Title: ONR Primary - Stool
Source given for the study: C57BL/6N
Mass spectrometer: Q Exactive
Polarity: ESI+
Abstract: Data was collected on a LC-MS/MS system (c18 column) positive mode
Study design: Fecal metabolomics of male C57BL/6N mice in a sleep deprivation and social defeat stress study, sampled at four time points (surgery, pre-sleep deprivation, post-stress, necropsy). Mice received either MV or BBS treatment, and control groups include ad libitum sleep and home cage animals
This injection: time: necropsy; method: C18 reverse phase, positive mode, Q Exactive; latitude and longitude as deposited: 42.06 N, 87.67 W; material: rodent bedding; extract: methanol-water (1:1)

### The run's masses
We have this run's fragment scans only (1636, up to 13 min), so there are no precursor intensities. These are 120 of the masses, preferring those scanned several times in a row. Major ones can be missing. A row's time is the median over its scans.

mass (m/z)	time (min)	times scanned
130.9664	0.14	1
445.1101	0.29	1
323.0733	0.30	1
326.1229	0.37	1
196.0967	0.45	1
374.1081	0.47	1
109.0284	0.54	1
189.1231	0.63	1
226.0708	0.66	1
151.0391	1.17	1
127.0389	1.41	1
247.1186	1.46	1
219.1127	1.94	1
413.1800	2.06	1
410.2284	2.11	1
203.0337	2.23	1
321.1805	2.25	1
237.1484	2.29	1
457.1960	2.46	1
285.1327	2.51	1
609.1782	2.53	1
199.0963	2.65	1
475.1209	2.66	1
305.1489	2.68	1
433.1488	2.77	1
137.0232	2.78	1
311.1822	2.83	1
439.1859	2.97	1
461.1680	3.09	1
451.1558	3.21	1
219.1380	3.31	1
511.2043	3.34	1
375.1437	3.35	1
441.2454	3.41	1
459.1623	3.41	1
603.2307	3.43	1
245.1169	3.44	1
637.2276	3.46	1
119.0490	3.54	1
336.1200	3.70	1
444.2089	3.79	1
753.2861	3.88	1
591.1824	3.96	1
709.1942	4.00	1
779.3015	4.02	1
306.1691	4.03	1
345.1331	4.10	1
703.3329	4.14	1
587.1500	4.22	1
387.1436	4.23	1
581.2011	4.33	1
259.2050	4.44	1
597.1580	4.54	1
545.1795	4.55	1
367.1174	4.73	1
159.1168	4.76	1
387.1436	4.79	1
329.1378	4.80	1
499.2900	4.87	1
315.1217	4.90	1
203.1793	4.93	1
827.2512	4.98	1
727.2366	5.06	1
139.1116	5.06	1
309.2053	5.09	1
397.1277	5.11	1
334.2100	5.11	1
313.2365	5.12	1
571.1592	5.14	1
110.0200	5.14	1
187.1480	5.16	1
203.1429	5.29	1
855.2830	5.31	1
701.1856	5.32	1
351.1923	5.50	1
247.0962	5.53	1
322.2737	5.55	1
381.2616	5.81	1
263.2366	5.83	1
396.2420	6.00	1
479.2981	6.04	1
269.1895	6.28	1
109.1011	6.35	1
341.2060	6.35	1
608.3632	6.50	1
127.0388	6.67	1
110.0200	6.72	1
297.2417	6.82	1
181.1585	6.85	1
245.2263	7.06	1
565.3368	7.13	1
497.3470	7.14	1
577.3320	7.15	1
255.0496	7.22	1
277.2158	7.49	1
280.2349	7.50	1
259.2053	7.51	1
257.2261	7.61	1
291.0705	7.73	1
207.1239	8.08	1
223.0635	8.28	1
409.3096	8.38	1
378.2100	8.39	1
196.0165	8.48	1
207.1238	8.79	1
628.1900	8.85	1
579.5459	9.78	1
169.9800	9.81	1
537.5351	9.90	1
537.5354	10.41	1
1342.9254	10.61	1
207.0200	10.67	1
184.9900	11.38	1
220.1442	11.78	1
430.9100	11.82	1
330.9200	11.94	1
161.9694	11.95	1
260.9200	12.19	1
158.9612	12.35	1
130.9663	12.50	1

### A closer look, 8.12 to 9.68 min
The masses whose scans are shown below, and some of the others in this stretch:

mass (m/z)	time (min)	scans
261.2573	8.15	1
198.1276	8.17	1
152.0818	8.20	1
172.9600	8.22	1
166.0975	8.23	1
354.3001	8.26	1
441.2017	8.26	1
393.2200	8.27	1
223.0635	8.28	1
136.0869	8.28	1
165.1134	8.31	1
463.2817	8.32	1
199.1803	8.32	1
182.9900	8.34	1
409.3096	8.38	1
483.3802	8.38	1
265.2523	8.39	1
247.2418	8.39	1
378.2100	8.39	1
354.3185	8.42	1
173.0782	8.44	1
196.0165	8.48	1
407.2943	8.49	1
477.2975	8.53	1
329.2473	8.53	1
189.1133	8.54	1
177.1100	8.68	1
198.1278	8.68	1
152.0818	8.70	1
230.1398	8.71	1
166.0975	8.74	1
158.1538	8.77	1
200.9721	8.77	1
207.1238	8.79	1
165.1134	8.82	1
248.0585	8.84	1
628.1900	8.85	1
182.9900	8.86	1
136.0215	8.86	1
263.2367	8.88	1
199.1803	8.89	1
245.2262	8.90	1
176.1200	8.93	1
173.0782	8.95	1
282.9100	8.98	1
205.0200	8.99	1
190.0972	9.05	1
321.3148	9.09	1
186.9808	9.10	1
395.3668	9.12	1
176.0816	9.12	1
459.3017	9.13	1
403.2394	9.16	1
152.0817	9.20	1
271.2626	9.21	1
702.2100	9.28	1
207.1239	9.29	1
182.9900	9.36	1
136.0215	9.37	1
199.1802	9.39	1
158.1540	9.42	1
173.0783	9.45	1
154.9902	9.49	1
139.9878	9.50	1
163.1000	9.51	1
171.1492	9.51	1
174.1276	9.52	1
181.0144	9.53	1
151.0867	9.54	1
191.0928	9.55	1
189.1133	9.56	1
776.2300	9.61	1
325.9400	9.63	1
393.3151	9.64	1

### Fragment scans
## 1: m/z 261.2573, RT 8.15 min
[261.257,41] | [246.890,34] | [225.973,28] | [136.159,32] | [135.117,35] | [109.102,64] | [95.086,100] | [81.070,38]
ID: Composition C19H33+; not identified further. Confidence 0.96.
Assigned peaks:
261.257 C19H33+ precursor
135.117 C10H15+ (loss of C9H18)
109.102 C8H13+ (loss of C11H20)
95.086 C7H11+ (loss of C12H22)
81.070 C6H9+ (loss of C13H24)

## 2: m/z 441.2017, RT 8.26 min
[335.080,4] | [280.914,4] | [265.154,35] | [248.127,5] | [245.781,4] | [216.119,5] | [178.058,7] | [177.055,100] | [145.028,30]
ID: [M+H]+ of C24H28N2O6. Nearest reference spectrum Diferuloyl putrescine, COc1cc(C=CC(=O)NCCCCNC(=O)C=Cc2ccc(O)c(OC)c2)ccc1O; the fit is partial, so an isomer is as likely. (Benzenoids / Phenols).
Assigned peaks:
265.154 C14H21N2O3+ (loss of C10H8O3)
248.127 C14H18NO3+ (loss of C10H11NO3)
177.055 C10H9O3+
145.028 C9H5O2+

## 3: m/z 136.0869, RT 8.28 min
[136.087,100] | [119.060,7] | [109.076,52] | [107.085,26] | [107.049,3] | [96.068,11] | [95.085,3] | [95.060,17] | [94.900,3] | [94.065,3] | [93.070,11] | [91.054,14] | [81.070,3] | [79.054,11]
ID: Composition C7H10N3+; not identified further. Confidence 1.00.
Assigned peaks:
136.087 C7H10N3+ precursor
119.060 C7H7N2+ (loss of NH3)
109.076 C6H9N2+ (loss of HCN)
95.060 C5H7N2+ (loss of C2H3N)
94.065 C6H8N+ (loss of CH2N2)
81.070 C6H9+ (loss of CHN3)
79.054 C6H7+ (loss of CH3N3)

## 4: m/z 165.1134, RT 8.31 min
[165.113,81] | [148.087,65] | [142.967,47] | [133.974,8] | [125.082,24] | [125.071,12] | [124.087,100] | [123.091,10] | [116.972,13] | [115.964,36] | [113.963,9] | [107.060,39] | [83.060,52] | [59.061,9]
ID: Composition C8H13N4+; not identified further. Confidence 1.00.
Assigned peaks:
165.113 C8H13N4+ precursor
148.087 C8H10N3+ (loss of NH3)
125.082 C5H9N4+ (loss of C3H4)
124.087 C6H10N3+ (loss of C2H3N)
123.091 C7H11N2+ (loss of CH2N2)
107.060 C6H7N2+ (loss of C2H6N2)
83.060 C4H7N2+ (loss of C4H6N2)
59.061 C2H7N2+ (loss of C6H6N2)

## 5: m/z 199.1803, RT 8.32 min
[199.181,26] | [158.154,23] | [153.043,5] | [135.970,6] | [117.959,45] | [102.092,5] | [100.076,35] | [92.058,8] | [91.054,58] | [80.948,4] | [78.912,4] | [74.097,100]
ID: Ion C11H23N2O+, likely [M+H]+ of C11H22N2O; structure open. Confidence 0.95. Likely class: Organic carbonic acids and derivatives.
Chance of each structure for C11H22N2O [M+H]+:
3-cyclohexyl-1,1-diethylurea, CCN(CC)C(=O)NC1CCCCC1, p=38%
something else, p=62%
Assigned peaks:
199.181 C11H23N2O+ precursor
158.154 C9H20NO+ (loss of C2H3N)
102.092 C5H12NO+ (loss of C6H11N)
100.076 C5H10NO+ (loss of C6H13N)
91.054 C7H7+
74.097 C4H12N+ (loss of C7H11NO)

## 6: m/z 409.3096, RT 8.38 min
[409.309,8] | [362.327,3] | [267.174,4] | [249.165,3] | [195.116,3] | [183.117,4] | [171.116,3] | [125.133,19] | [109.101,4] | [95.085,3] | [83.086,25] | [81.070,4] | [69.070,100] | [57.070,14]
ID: Composition C28H41O2+; not identified further. Confidence 0.97.
Chance of each structure for C28H40O2 [M+H]+:
Tricholimbrin C, Cc1c2c(cc3c1CCC1(C)C3C(=O)CC1C(C)C=CC(C)C(C)C)CCC(O)C2, p=7%
Citreoanthrasteroide A, Cc1c2c(cc3c1C(=O)CC1(C)C3CCC1C(C)C=CC(C)C(C)C)CCC(O)C2, p=3%
something else, p=90%
Assigned peaks:
409.309 C28H41O2+ precursor
267.174 C19H23O+ (loss of C9H18O)
183.117 C14H15+
125.133 C9H17+
109.101 C8H13+
83.086 C6H11+
69.070 C5H9+
57.070 C4H9+

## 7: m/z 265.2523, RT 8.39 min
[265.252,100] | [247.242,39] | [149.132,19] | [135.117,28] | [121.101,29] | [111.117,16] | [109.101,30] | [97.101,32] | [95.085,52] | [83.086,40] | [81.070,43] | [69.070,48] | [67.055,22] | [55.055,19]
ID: C18H34O2, seen as [M+H-H2O]+: FA 18:1. (fatty acid).
Assigned peaks:
265.252 C18H33O+ precursor
247.242 C18H31+ (loss of H2O)
149.132 C11H17+ (loss of C7H16O)
135.117 C10H15+ (loss of C8H18O)
121.101 C9H13+ (loss of C9H20O)
111.117 C8H15+ (loss of C10H18O)
109.101 C8H13+ (loss of C10H20O)
97.101 C7H13+ (loss of C11H20O)
95.085 C7H11+ (loss of C11H22O)
83.086 C6H11+ (loss of C12H22O)
81.070 C6H9+ (loss of C12H24O)
69.070 C5H9+ (loss of C13H24O)
67.055 C5H7+ (loss of C13H26O)
55.055 C4H7+

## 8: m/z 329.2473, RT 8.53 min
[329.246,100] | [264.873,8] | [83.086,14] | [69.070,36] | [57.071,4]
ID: Tentatively Totarol Acetate, CC(=O)Oc1ccc2c(c1C(C)C)CCC1C(C)(C)CCCC21C (C22H32O2, [M+H]+). Confidence 0.58.
Chance of each structure for C22H32O2 [M+H]+:
Totarol Acetate, CC(=O)Oc1ccc2c(c1C(C)C)CCC1C(C)(C)CCCC21C, p=58%
something else, p=42%
Assigned peaks:
329.246 C22H33O2+ precursor
83.086 C6H11+
69.070 C5H9+
57.071 C4H9+

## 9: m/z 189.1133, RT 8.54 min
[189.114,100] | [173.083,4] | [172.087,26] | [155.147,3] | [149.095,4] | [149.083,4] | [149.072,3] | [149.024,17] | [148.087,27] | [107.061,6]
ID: Composition C10H13N4+; not identified further. Confidence 0.92.
Assigned peaks:
189.114 C10H13N4+ precursor
173.083 C9H9N4+ (loss of CH4)
172.087 C10H10N3+ (loss of NH3)
149.095 C8H11N3+•
149.083 C7H9N4+ (loss of C3H4)
148.087 C8H10N3+ (loss of C2H3N)
107.061 C6H7N2+ (loss of C4H6N2)

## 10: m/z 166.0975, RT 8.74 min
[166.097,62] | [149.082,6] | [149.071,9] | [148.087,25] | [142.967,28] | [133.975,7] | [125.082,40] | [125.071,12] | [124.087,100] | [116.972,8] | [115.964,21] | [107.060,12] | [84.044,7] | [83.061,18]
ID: Ion C8H12N3O+, likely [M+H]+ of C8H11N3O; structure open. Confidence 0.97.
Assigned peaks:
166.097 C8H12N3O+ precursor
149.071 C8H9N2O+ (loss of NH3)
148.087 C8H10N3+ (loss of H2O)
125.071 C6H9N2O+ (loss of C2H3N)
124.087 C6H10N3+ (loss of C2H2O)
107.060 C6H7N2+ (loss of C2H5NO)
84.044 C4H6NO+ (loss of C4H6N2)
83.061 C4H7N2+ (loss of C4H5NO)

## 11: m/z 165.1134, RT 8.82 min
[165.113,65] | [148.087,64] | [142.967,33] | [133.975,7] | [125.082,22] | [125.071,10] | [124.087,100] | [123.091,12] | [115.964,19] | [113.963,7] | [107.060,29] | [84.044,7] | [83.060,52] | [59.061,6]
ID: Composition C8H13N4+; not identified further. Confidence 1.00.
Assigned peaks:
165.113 C8H13N4+ precursor
148.087 C8H10N3+ (loss of NH3)
125.082 C5H9N4+ (loss of C3H4)
124.087 C6H10N3+ (loss of C2H3N)
123.091 C7H11N2+ (loss of CH2N2)
107.060 C6H7N2+ (loss of C2H6N2)
83.060 C4H7N2+ (loss of C4H6N2)
59.061 C2H7N2+ (loss of C6H6N2)

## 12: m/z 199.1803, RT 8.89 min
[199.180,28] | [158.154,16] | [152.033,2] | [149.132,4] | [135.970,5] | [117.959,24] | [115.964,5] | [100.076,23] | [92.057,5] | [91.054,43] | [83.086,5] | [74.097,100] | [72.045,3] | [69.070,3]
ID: Ion C11H23N2O+, likely [M+H]+ of C11H22N2O; structure open. Confidence 0.95. Likely class: Organic carbonic acids and derivatives.
Chance of each structure for C11H22N2O [M+H]+:
3-cyclohexyl-1,1-diethylurea, CCN(CC)C(=O)NC1CCCCC1, p=38%
something else, p=62%
Assigned peaks:
199.180 C11H23N2O+ precursor
158.154 C9H20NO+ (loss of C2H3N)
100.076 C5H10NO+ (loss of C6H13N)
91.054 C7H7+
83.086 C6H11+ (loss of C5H12N2O)
74.097 C4H12N+ (loss of C7H11NO)

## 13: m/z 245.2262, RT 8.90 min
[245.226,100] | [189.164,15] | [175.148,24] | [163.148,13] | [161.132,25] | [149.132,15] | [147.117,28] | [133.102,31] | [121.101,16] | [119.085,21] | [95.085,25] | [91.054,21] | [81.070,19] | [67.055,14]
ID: Composition C18H29+; not identified further. Confidence 1.00.
Assigned peaks:
245.226 C18H29+ precursor
189.164 C14H21+ (loss of C4H8)
175.148 C13H19+ (loss of C5H10)
163.148 C12H19+ (loss of C6H10)
161.132 C12H17+ (loss of C6H12)
149.132 C11H17+ (loss of C7H12)
147.117 C11H15+ (loss of C7H14)
133.102 C10H13+ (loss of C8H16)
121.101 C9H13+ (loss of C9H16)
119.085 C9H11+ (loss of C9H18)
95.085 C7H11+ (loss of C11H18)
91.054 C7H7+ (loss of C11H22)
81.070 C6H9+ (loss of C12H20)
67.055 C5H7+ (loss of C13H22)

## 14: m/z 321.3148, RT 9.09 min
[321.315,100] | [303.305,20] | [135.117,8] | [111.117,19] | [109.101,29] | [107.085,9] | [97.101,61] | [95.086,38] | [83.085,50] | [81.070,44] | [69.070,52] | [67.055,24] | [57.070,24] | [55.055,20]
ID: Composition C22H41O+; not identified further. Confidence 1.00. Likely class: Fatty Acyls.
Assigned peaks:
321.315 C22H41O+ precursor
303.305 C22H39+ (loss of H2O)
135.117 C10H15+ (loss of C12H26O)
111.117 C8H15+
109.101 C8H13+
107.085 C8H11+
97.101 C7H13+
95.086 C7H11+
83.085 C6H11+
81.070 C6H9+
69.070 C5H9+
67.055 C5H7+
57.070 C4H9+
55.055 C4H7+

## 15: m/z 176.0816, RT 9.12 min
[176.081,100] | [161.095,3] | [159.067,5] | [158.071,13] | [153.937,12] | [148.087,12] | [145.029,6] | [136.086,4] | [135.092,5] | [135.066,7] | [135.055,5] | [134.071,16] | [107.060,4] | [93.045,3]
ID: Composition C9H10N3O+; not identified further. Confidence 1.00.
Assigned peaks:
176.081 C9H10N3O+ precursor
158.071 C9H8N3+ (loss of H2O)
148.087 C8H10N3+ (loss of CO)
135.055 C7H7N2O+ (loss of C2H3N)
134.071 C7H8N3+ (loss of C2H2O)
107.060 C6H7N2+ (loss of C3H3NO)
93.045 C5H5N2+ (loss of C4H5NO)

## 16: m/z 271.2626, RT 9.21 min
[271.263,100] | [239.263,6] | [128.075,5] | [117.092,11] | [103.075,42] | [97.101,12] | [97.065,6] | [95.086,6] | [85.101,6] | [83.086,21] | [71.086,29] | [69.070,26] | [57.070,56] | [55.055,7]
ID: Ion C17H35O2+, likely [M+H]+ of C17H34O2; structure open. Confidence 0.98. Likely class: Fatty Acyls.
Assigned peaks:
271.263 C17H35O2+ precursor
117.092 C6H13O2+ (loss of C11H22)
103.075 C5H11O2+ (loss of C12H24)
97.101 C7H13+ (loss of C10H22O2)
97.065 C6H9O+
95.086 C7H11+
85.101 C6H13+ (loss of C11H22O2)
83.086 C6H11+ (loss of C11H24O2)
71.086 C5H11+
69.070 C5H9+
57.070 C4H9+
55.055 C4H7+

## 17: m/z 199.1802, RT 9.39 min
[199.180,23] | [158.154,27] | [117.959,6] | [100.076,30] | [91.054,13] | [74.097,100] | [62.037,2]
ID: Ion C11H23N2O+, likely [M+H]+ of C11H22N2O; structure open. Confidence 0.93. Likely class: Organic carbonic acids and derivatives.
Chance of each structure for C11H22N2O [M+H]+:
3-cyclohexyl-1,1-diethylurea, CCN(CC)C(=O)NC1CCCCC1, p=19%
something else, p=81%
Assigned peaks:
199.180 C11H23N2O+ precursor
158.154 C9H20NO+ (loss of C2H3N)
100.076 C5H10NO+ (loss of C6H13N)
91.054 C7H7+
74.097 C4H12N+ (loss of C7H11NO)

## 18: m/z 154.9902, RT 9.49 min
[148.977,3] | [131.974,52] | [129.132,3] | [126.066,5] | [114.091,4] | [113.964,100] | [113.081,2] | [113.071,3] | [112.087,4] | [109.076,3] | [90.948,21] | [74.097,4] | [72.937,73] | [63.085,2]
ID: Likely inorganic or metal-containing ion. Confidence 0.80.

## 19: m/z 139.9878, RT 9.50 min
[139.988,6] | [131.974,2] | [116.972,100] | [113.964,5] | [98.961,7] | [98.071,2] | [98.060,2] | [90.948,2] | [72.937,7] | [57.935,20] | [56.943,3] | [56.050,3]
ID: Likely inorganic or metal-containing ion. Confidence 0.80.

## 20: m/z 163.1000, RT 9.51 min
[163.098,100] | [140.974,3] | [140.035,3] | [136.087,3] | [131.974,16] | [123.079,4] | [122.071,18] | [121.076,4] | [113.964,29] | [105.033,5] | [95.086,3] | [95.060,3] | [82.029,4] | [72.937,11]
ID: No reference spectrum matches. No confident formula.

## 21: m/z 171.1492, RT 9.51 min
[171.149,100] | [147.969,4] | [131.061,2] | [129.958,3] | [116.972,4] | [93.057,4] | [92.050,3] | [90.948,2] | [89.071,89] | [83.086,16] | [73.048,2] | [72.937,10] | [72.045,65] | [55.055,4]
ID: Tentatively 3-Cyclohexyl-1,1-dimethylurea, CN(C)C(=O)NC1CCCCC1 (C9H18N2O, [M+H]+). Confidence 0.59.
Chance of each structure for C9H18N2O [M+H]+:
3-Cyclohexyl-1,1-dimethylurea, CN(C)C(=O)NC1CCCCC1, p=59%
something else, p=41%
Assigned peaks:
171.149 C9H19N2O+ precursor
89.071 C3H9N2O+ (loss of C6H10)
83.086 C6H11+ (loss of C3H8N2O)
72.045 C3H6NO+ (loss of C6H13N)
55.055 C4H7+ (loss of C5H12N2O)

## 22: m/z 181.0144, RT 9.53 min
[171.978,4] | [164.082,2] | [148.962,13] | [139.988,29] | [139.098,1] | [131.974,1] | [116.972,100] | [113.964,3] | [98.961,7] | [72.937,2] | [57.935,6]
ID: Likely inorganic or metal-containing ion. Confidence 0.80.

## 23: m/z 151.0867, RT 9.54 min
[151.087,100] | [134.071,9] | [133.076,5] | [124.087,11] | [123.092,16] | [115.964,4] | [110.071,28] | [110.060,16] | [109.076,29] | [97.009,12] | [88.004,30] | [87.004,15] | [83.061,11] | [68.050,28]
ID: Composition C8H11N2O+; not identified further. Confidence 0.97.
Assigned peaks:
151.087 C8H11N2O+ precursor
133.076 C8H9N2+ (loss of H2O)
123.092 C7H11N2+ (loss of CO)
110.060 C6H8NO+ (loss of C2H3N)
109.076 C6H9N2+ (loss of C2H2O)
83.061 C4H7N2+ (loss of C4H4O)
68.050 C4H6N+ (loss of C4H5NO)

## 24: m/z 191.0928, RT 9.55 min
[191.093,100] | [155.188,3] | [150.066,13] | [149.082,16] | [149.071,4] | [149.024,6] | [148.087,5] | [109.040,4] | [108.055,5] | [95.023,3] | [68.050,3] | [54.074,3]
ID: Ion formula probably C9H11N4O+. Confidence 0.83.
Assigned peaks:
191.093 C9H11N4O+ precursor
150.066 C7H8N3O+ (loss of C2H3N)
149.082 C7H9N4+ (loss of C2H2O)
149.071 C8H9N2O+ (loss of CH2N2)
148.087 C8H10N3+ (loss of HNCO)
109.040 C5H5N2O+ (loss of C4H6N2)
108.055 C5H6N3+ (loss of C4H5NO)
95.023 C4H3N2O+ (loss of C5H8N2)
68.050 C4H6N+ (loss of C5H5N3O)

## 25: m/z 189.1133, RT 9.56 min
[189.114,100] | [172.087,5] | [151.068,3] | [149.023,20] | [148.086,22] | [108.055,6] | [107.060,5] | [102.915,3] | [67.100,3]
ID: Composition C10H13N4+; not identified further. Confidence 1.00.
Assigned peaks:
189.114 C10H13N4+ precursor
172.087 C10H10N3+ (loss of NH3)
148.086 C8H10N3+ (loss of C2H3N)
108.055 C5H6N3+ (loss of C5H7N)
107.060 C6H7N2+ (loss of C4H6N2)

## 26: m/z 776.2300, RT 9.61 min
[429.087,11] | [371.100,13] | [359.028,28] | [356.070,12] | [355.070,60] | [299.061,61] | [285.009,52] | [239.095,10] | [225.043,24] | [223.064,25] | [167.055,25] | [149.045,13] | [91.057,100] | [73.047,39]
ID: Likely siloxane background ion. Confidence 0.95.

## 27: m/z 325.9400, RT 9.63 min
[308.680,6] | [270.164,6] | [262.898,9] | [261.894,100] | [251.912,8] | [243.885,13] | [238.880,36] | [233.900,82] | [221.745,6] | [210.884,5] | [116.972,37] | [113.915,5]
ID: Likely inorganic or metal-containing ion. Confidence 0.80.

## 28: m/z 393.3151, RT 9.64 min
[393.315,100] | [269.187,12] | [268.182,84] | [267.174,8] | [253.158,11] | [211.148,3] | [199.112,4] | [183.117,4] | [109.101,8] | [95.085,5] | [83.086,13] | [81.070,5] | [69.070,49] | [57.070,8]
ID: Tentatively Ergosta-4,6,8(14),22-tetraen-3-one, CC(C)C(C)C=CC(C)C1CCC2=C3C=CC4=CC(=O)CCC4(C)C3CCC21C (C28H40O, [M+H]+). Confidence 0.68.
Chance of each structure for C28H40O [M+H]+:
Ergosta-4,6,8(14),22-tetraen-3-one, CC(C)C(C)C=CC(C)C1CCC2=C3C=CC4=CC(=O)CCC4(C)C3CCC21C, p=68%
something else, p=32%
Assigned peaks:
393.315 C28H41O+ precursor
268.182 C19H24O+•
267.174 C19H23O+ (loss of C9H18)
253.158 C18H21O+ (loss of C10H20)
211.148 C16H19+ (loss of C12H22O)
199.112 C14H15O+ (loss of C14H26)
183.117 C14H15+
109.101 C8H13+
95.085 C7H11+
83.086 C6H11+
81.070 C6H9+
69.070 C5H9+
57.070 C4H9+

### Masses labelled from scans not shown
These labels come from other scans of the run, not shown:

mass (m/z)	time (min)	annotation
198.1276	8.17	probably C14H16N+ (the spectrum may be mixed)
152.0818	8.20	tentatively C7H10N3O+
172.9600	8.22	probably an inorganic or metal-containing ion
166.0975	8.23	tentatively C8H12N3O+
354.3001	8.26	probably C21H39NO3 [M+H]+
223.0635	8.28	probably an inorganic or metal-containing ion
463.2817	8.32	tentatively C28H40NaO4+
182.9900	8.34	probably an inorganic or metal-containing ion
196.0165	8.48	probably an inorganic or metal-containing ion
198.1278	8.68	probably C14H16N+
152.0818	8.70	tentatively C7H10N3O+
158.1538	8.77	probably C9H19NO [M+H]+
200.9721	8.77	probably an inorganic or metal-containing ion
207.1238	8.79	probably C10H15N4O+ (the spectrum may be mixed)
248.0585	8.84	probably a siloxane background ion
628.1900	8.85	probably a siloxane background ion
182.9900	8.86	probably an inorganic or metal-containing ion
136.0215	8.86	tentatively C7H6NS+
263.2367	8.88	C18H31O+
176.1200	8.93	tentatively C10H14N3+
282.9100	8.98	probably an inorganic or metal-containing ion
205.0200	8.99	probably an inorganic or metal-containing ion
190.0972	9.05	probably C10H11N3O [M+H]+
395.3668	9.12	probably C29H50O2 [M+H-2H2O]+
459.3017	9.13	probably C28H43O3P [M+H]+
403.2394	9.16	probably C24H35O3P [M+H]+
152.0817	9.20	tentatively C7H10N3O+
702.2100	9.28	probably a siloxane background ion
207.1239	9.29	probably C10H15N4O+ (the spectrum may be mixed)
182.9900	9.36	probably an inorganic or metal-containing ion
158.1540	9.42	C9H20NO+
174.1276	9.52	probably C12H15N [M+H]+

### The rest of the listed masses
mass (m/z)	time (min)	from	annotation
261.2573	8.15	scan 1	C19H33+
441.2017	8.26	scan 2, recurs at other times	tentatively Diferuloyl putrescine or an isomer, C24H28N2O6 [M+H]+ (perhaps background, or a peak's tail)
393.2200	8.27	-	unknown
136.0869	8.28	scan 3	C7H10N3+
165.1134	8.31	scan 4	C8H13N4+
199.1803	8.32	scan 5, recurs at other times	probably C11H22N2O [M+H]+ (perhaps background, or a peak's tail)
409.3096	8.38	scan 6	C28H41O2+
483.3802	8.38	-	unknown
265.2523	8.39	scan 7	putatively FA 18:1, C18H34O2 [M+H-H2O]+
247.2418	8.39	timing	probably [M+H-2H2O]+ of the molecule that gives 265.2523 (putatively FA 18:1)
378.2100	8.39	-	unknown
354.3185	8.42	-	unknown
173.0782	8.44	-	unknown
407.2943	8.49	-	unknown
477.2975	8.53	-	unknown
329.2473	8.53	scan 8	tentatively Totarol Acetate, C22H32O2 [M+H]+
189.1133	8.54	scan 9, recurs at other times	C10H13N4+ (perhaps background, or a peak's tail)
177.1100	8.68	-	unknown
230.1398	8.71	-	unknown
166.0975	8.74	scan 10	probably C8H11N3O [M+H]+
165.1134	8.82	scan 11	C8H13N4+
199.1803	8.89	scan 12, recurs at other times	probably C11H22N2O [M+H]+ (perhaps background, or a peak's tail)
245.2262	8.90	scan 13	C18H29+
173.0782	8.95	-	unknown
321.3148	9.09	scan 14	C22H41O+
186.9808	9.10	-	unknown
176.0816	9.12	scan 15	C9H10N3O+
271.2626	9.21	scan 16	probably C17H34O2 [M+H]+
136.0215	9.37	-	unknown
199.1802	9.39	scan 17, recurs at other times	probably C11H22N2O [M+H]+ (perhaps background, or a peak's tail)
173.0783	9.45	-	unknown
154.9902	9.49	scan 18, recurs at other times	probably an inorganic or metal-containing ion (perhaps background, or a peak's tail)
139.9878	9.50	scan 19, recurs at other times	probably an inorganic or metal-containing ion (perhaps background, or a peak's tail)
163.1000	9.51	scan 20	unknown
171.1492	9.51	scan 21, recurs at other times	tentatively 3-Cyclohexyl-1,1-dimethylurea, C9H18N2O [M+H]+ (perhaps background, or a peak's tail)
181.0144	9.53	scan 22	probably an inorganic or metal-containing ion
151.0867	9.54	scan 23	C8H11N2O+
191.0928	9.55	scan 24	tentatively C9H11N4O+
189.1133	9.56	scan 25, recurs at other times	C10H13N4+ (perhaps background, or a peak's tail)
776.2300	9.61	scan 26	probably a siloxane background ion
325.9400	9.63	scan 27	probably an inorganic or metal-containing ion
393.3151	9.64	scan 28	tentatively Ergosta-4,6,8(14),22-tetraen-3-one, C28H40O [M+H]+

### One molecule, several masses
- At 8.39 min, 2 masses probably come from one molecule, putatively FA 18:1 (C18H34O2): 265.2523 [M+H-H2O]+ and 247.2418 [M+H-2H2O]+.